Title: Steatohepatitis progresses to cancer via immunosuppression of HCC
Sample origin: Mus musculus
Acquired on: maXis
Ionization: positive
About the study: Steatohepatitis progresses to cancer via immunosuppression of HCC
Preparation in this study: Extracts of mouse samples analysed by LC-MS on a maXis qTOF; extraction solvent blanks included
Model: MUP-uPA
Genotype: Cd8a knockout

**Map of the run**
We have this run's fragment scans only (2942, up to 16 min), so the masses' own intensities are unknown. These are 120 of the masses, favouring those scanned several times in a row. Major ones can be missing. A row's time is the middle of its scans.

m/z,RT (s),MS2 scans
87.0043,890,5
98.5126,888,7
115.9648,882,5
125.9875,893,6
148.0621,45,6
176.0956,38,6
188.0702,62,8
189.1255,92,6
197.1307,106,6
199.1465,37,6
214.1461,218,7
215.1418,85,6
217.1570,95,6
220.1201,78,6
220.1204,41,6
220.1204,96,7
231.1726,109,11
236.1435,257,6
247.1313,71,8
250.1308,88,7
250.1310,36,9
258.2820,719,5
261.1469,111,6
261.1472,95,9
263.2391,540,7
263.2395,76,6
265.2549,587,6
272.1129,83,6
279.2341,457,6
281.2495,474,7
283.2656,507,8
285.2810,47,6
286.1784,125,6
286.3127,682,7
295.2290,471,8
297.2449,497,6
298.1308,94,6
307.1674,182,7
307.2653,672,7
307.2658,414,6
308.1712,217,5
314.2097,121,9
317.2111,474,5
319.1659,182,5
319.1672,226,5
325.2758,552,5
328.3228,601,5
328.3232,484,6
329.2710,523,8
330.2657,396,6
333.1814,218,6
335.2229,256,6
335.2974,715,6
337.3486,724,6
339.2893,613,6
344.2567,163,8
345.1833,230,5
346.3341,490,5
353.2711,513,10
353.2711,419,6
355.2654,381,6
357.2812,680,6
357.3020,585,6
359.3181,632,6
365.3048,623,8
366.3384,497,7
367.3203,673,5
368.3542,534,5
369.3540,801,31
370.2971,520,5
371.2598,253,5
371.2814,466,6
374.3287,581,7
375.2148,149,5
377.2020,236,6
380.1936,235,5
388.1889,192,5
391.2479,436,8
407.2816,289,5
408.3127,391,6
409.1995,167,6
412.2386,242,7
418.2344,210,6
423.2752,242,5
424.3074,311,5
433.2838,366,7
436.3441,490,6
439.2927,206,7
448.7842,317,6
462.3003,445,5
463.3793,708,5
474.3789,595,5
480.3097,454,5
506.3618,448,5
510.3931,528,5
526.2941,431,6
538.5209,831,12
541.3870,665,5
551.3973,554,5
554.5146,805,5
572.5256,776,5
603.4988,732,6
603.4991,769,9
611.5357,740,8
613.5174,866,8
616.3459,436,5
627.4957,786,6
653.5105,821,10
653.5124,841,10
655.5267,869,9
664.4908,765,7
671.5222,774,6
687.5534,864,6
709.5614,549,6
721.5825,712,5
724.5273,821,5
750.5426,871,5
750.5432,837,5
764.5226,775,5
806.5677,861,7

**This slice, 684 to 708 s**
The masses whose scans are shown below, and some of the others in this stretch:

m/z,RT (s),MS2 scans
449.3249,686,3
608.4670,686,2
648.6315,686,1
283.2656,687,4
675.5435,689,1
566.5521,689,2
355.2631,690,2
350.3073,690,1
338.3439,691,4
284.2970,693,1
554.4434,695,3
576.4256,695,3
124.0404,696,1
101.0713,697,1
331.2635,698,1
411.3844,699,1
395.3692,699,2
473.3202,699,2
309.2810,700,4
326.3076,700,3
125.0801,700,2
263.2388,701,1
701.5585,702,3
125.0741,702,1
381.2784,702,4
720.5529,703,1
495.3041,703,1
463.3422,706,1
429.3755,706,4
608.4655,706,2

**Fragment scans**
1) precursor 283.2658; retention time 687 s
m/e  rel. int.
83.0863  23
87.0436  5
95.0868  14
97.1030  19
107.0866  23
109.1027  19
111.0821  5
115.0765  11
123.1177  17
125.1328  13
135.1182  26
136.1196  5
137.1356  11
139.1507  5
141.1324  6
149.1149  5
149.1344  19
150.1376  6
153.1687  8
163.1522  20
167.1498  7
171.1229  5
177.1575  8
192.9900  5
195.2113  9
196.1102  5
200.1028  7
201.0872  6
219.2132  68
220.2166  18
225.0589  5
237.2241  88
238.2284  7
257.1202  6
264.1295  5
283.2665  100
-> The ion is C18H35O2+. Possibly formed in the source.
Peak assignments:
  283.2665: C18H35O2+ precursor
  237.2241: C16H29O+ (loss of C2H6O)
  219.2132: C16H27+
  195.2113: C14H27+ (loss of C4H8O2)
  149.1344: C11H17+
  139.1507: C10H19+
  135.1182: C10H15+
  125.1328: C9H17+
  123.1177: C9H15+
  115.0765: C6H11O2+
  111.0821: C7H11O+
  109.1027: C8H13+
  107.0866: C8H11+
  97.1030: C7H13+
  95.0868: C7H11+
  87.0436: C4H7O2+
  83.0863: C6H11+

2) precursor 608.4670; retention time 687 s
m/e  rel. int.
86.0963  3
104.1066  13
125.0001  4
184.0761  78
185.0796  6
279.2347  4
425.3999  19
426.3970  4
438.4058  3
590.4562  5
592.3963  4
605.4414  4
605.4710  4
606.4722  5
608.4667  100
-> LPC 24:0, C32H66NO7P, [M+H]+; lysophosphatidylcholine by its class-specific fragments.
Peak assignments:
  608.4667: C32H67NO7P+ precursor
  590.4562: C32H65NO6P+ (loss of H2O)
  426.3970: C26H52NO3+
  425.3999: C27H53O3+
  279.2347: C18H31O2+
  125.0001: C2H6O4P+
  104.1066: C5H14NO+
  86.0963: C5H12N+

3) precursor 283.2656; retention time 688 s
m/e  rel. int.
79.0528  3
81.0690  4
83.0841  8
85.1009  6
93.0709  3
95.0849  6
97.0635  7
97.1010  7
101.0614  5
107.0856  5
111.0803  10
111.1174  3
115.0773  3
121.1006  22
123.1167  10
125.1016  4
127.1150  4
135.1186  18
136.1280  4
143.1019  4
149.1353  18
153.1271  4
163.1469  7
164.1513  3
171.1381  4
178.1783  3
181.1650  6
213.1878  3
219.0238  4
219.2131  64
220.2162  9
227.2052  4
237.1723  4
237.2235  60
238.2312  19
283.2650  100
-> The ion is C18H35O2+. Likely class: Fatty Acyls. Possibly formed in the source.
Peak assignments:
  283.2650: C18H35O2+ precursor
  237.2235: C16H29O+ (loss of C2H6O)
  219.2131: C16H27+
  213.1878: C13H25O2+ (loss of C5H10)
  171.1381: C10H19O2+
  153.1271: C10H17O+
  135.1186: C10H15+
  123.1167: C9H15+
  121.1006: C9H13+
  115.0773: C6H11O2+
  111.1174: C8H15+
  111.0803: C7H11O+
  107.0856: C8H11+
  101.0614: C5H9O2+
  97.1010: C7H13+
  97.0635: C6H9O+
  95.0849: C7H11+
  93.0709: C7H9+
  85.1009: C6H13+
  81.0690: C6H9+
  79.0528: C6H7+

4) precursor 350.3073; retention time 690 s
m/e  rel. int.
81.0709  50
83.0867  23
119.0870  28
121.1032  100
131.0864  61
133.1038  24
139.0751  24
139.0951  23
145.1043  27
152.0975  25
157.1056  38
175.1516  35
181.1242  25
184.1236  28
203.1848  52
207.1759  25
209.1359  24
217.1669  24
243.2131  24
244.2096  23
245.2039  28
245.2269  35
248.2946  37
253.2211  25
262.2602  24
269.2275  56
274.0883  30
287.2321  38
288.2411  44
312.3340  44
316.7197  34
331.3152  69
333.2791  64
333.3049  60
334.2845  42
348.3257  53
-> Best ion formula, uncertain: C22H40NO2+.

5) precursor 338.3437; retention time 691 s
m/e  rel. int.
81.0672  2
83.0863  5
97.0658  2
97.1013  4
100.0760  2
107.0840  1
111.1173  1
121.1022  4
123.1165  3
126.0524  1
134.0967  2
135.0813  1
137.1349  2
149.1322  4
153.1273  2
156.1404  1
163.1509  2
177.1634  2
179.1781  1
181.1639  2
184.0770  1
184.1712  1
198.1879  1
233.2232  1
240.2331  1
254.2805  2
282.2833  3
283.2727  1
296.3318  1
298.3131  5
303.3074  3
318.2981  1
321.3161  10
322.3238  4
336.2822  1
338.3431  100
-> The ion is C22H44NO+. Possibly formed in the source.
Peak assignments:
  338.3431: C22H44NO+ precursor
  321.3161: C22H41O+ (loss of NH3)
  303.3074: C22H39+ (loss of H2O + NH3)
  298.3131: C19H40NO+ (loss of C3H4)
  296.3318: C20H42N+ (loss of C2H2O)
  282.2833: C18H36NO+ (loss of C4H8)
  240.2331: C15H30NO+ (loss of C7H14)
  198.1879: C12H24NO+
  184.1712: C11H22NO+
  177.1634: C13H21+
  163.1509: C12H19+
  156.1404: C9H18NO+
  153.1273: C10H17O+
  149.1322: C11H17+
  137.1349: C10H17+
  123.1165: C9H15+
  121.1022: C9H13+
  111.1173: C8H15+
  100.0760: C5H10NO+
  97.1013: C7H13+
  97.0658: C6H9O+
  83.0863: C6H11+

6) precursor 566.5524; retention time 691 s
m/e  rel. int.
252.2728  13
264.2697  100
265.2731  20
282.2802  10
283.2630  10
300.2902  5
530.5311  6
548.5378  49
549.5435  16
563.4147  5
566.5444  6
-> Fragments are those of a ceramide. Mass fits Cer 18:1;O2/18:0, C36H71NO3, as [M+H]+.
Peak assignments:
  548.5378: C36H70NO2+ (loss of H2O)
  530.5311: C36H68NO+ (loss of 2 H2O)
  300.2902: C18H38NO2+
  283.2630: C18H35O2+
  282.2802: C18H36NO+
  264.2697: C18H34N+
  252.2728: C17H34N+

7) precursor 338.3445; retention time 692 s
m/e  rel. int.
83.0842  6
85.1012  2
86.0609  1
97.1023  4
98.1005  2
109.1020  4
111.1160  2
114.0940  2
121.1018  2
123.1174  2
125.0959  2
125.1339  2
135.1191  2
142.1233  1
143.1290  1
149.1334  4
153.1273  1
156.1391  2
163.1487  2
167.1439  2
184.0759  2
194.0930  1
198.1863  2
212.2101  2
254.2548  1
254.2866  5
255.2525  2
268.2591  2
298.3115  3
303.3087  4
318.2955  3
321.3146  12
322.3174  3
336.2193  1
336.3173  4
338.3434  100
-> The ion is C22H44NO+. Possibly formed in the source.
Peak assignments:
  338.3434: C22H44NO+ precursor
  321.3146: C22H41O+ (loss of NH3)
  303.3087: C22H39+ (loss of H2O + NH3)
  298.3115: C19H40NO+ (loss of C3H4)
  254.2866: C17H36N+ (loss of C5H8O)
  198.1863: C12H24NO+
  167.1439: C11H19O+
  163.1487: C12H19+
  156.1391: C9H18NO+
  153.1273: C10H17O+
  149.1334: C11H17+
  142.1233: C8H16NO+
  135.1191: C10H15+
  125.1339: C9H17+
  125.0959: C8H13O+
  123.1174: C9H15+
  121.1018: C9H13+
  111.1160: C8H15+
  109.1020: C8H13+
  97.1023: C7H13+
  86.0609: C4H8NO+
  85.1012: C6H13+
  83.0842: C6H11+

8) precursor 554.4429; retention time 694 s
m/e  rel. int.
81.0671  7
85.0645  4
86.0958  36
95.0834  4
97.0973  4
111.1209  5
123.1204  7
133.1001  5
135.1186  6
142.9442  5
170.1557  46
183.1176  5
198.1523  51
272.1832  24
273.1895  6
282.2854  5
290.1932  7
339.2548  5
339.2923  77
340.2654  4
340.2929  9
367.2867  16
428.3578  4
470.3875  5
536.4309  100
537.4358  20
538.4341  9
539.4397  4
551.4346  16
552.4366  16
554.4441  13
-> Best ion formula, uncertain: C32H60NO6+.
Peak assignments:
  554.4441: C32H60NO6+ precursor
  536.4309: C32H58NO5+ (loss of H2O)
  470.3875: C27H52NO5+ (loss of C5H8O)
  367.2867: C22H39O4+
  339.2923: C21H39O3+
  339.2548: C20H35O4+
  290.1932: C21H24N+
  198.1523: C11H20NO2+
  183.1176: C14H15+
  170.1557: C10H20NO+
  135.1186: C10H15+
  133.1001: C10H13+
  86.0958: C5H12N+
  85.0645: C5H9O+

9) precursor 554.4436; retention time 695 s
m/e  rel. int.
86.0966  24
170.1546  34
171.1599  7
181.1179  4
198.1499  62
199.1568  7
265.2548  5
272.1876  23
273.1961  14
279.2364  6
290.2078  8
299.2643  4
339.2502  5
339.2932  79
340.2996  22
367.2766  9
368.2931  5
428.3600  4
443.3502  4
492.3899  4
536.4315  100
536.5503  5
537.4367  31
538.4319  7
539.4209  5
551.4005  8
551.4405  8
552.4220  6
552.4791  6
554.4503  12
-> Formula only (level 4): C32H59NO6, [M+H]+.
Peak assignments:
  554.4503: C32H60NO6+ precursor
  536.4315: C32H58NO5+ (loss of H2O)
  443.3502: C29H47O3+
  339.2932: C21H39O3+
  279.2364: C18H31O2+
  272.1876: C14H26NO4+
  265.2548: C18H33O+
  198.1499: C11H20NO2+
  170.1546: C10H20NO+
  86.0966: C5H12N+

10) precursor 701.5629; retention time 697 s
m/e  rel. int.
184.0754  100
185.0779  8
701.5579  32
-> [M+H]+ of SM 34:2;O2, C39H77N2O6P (rule-based lipid annotation).

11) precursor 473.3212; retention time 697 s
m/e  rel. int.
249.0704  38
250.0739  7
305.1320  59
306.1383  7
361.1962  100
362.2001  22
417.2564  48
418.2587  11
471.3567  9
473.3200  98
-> Likely formula C29H45O3P ([M+H]+, ion C29H46O3P+).
Peak assignments:
  473.3200: C29H46O3P+ precursor
  417.2564: C25H38O3P+ (loss of C4H8)
  361.1962: C21H30O3P+
  305.1320: C17H22O3P+
Candidates for C29H45O3P [M+H]+, with the chance of each:
  CC(C)(C)c1ccc(OP(C)(=O)Oc2ccc(C(C)(C)C)cc2C(C)(C)C)c(C(C)(C)C)c1 (25%)
  bis(2,4-ditert-butylphenyl) methyl phosphite, COP(Oc1ccc(C(C)(C)C)cc1C(C)(C)C)Oc1ccc(C(C)(C)C)cc1C(C)(C)C (14%)
  Cc1cc(C(C)(C)C)c(OP(O)Oc2ccc(C(C)(C)C)cc2C(C)(C)C)c(C(C)(C)C)c1 (11%)
  none of these (50%)

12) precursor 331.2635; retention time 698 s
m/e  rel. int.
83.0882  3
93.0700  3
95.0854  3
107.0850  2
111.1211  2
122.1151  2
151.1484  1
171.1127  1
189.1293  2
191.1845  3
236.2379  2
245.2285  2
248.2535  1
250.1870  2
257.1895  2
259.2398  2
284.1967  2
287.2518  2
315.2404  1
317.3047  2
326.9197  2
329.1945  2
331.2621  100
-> Best ion formula, uncertain: C22H35O2+. A better scan would help confirm this.

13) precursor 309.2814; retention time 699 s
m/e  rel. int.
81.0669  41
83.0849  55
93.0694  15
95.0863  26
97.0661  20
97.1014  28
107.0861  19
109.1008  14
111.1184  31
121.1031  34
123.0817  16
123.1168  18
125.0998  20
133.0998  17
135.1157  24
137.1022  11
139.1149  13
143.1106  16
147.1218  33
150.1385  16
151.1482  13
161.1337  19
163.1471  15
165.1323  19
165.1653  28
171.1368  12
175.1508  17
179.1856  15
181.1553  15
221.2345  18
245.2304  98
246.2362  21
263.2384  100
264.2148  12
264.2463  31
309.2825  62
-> The ion is C20H37O2+. Likely class: Fatty Acyls. Possibly formed in the source.
Peak assignments:
  309.2825: C20H37O2+ precursor
  263.2384: C18H31O+ (loss of C2H6O)
  245.2304: C18H29+
  165.1653: C12H21+
  163.1471: C12H19+
  161.1337: C12H17+
  151.1482: C11H19+
  135.1157: C10H15+
  123.1168: C9H15+
  123.0817: C8H11O+
  121.1031: C9H13+
  111.1184: C8H15+
  109.1008: C8H13+
  107.0861: C8H11+
  97.1014: C7H13+
  97.0661: C6H9O+
  95.0863: C7H11+
  93.0694: C7H9+
  83.0849: C6H11+

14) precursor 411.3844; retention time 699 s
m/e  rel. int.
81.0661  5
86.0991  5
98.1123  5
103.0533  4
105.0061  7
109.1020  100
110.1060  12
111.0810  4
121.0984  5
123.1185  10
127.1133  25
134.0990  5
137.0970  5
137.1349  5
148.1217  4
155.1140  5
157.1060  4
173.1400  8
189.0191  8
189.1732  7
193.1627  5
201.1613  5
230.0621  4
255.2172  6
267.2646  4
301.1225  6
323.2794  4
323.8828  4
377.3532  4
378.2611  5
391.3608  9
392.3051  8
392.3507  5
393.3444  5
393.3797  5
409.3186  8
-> Best ion formula, uncertain: C26H51O3+.
Peak assignments:
  137.1349: C10H17+
  137.0970: C9H13O+
  127.1133: C8H15O+
  123.1185: C9H15+
  111.0810: C7H11O+
  109.1020: C8H13+
  103.0533: C8H7+
Candidates for C26H50O3 [M+H]+, with the chance of each:
  4-(oxolan-2-yl)butan-2-yl octadecanoate, CCCCCCCCCCCCCCCCCC(=O)OC(C)CCC1CCCO1 (8%)
  6-(oxiran-2-yl)hexyl octadecanoate, CCCCCCCCCCCCCCCCCC(=O)OCCCCCCC1CO1 (4%)
  octyl (Z,12R)-12-hydroxyoctadec-9-enoate, CCCCCCCCOC(=O)CCCCCCCC=CCC(O)CCCCCC (3%)
  none of these (85%)

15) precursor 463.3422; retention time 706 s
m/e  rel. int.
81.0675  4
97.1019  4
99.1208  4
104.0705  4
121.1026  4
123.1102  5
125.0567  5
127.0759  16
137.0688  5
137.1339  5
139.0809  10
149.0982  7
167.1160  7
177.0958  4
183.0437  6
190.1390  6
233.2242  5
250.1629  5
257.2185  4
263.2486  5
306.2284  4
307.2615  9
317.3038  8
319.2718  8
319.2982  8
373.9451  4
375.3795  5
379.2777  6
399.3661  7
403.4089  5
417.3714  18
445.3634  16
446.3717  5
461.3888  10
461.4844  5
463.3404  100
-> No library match. No confident formula. Low-mass fragments fit 137.1339 C10H17+, 121.1026 C9H13+, 104.0705 C4H10NO2+, 97.1019 C7H13+.

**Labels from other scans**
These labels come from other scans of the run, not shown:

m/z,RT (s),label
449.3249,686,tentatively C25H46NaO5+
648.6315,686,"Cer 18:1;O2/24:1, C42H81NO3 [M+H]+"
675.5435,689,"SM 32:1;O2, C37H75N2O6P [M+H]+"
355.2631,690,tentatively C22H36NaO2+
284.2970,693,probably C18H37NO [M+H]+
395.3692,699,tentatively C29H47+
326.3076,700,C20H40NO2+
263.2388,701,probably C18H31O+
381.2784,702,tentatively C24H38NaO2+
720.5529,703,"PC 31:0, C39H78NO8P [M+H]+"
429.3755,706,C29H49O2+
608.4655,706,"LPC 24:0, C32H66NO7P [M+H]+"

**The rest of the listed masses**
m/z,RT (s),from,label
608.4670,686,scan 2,"LPC 24:0, C32H66NO7P [M+H]+"
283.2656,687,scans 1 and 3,C18H35O2+
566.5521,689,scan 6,"Cer 18:1;O2/18:0, C36H71NO3 [M+H]+"
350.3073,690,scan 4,tentatively C22H40NO2+
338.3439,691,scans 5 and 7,C22H44NO+
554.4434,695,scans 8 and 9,probably C32H59NO6 [M+H]+
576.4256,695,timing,probably [M+Na]+ of the molecule that gives 554.4434 (C32H59NO6)
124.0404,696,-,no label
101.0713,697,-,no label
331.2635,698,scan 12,tentatively C22H35O2+
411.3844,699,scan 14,tentatively C26H51O3+
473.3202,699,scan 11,probably C29H45O3P [M+H]+
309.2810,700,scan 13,C20H37O2+
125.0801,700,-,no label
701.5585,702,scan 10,"SM 34:2;O2, C39H77N2O6P [M+H]+"
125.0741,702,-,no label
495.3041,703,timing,probably [M+Na]+ of the molecule that gives 473.3202 (C29H45O3P)
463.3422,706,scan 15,no label

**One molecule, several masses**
- At 695 s, 2 masses probably come from one molecule, C32H59NO6: 554.4434 [M+H]+ and 576.4256 [M+Na]+.
- At 699 s, 2 masses probably come from one molecule, C29H45O3P: 473.3202 [M+H]+ and 495.3041 [M+Na]+.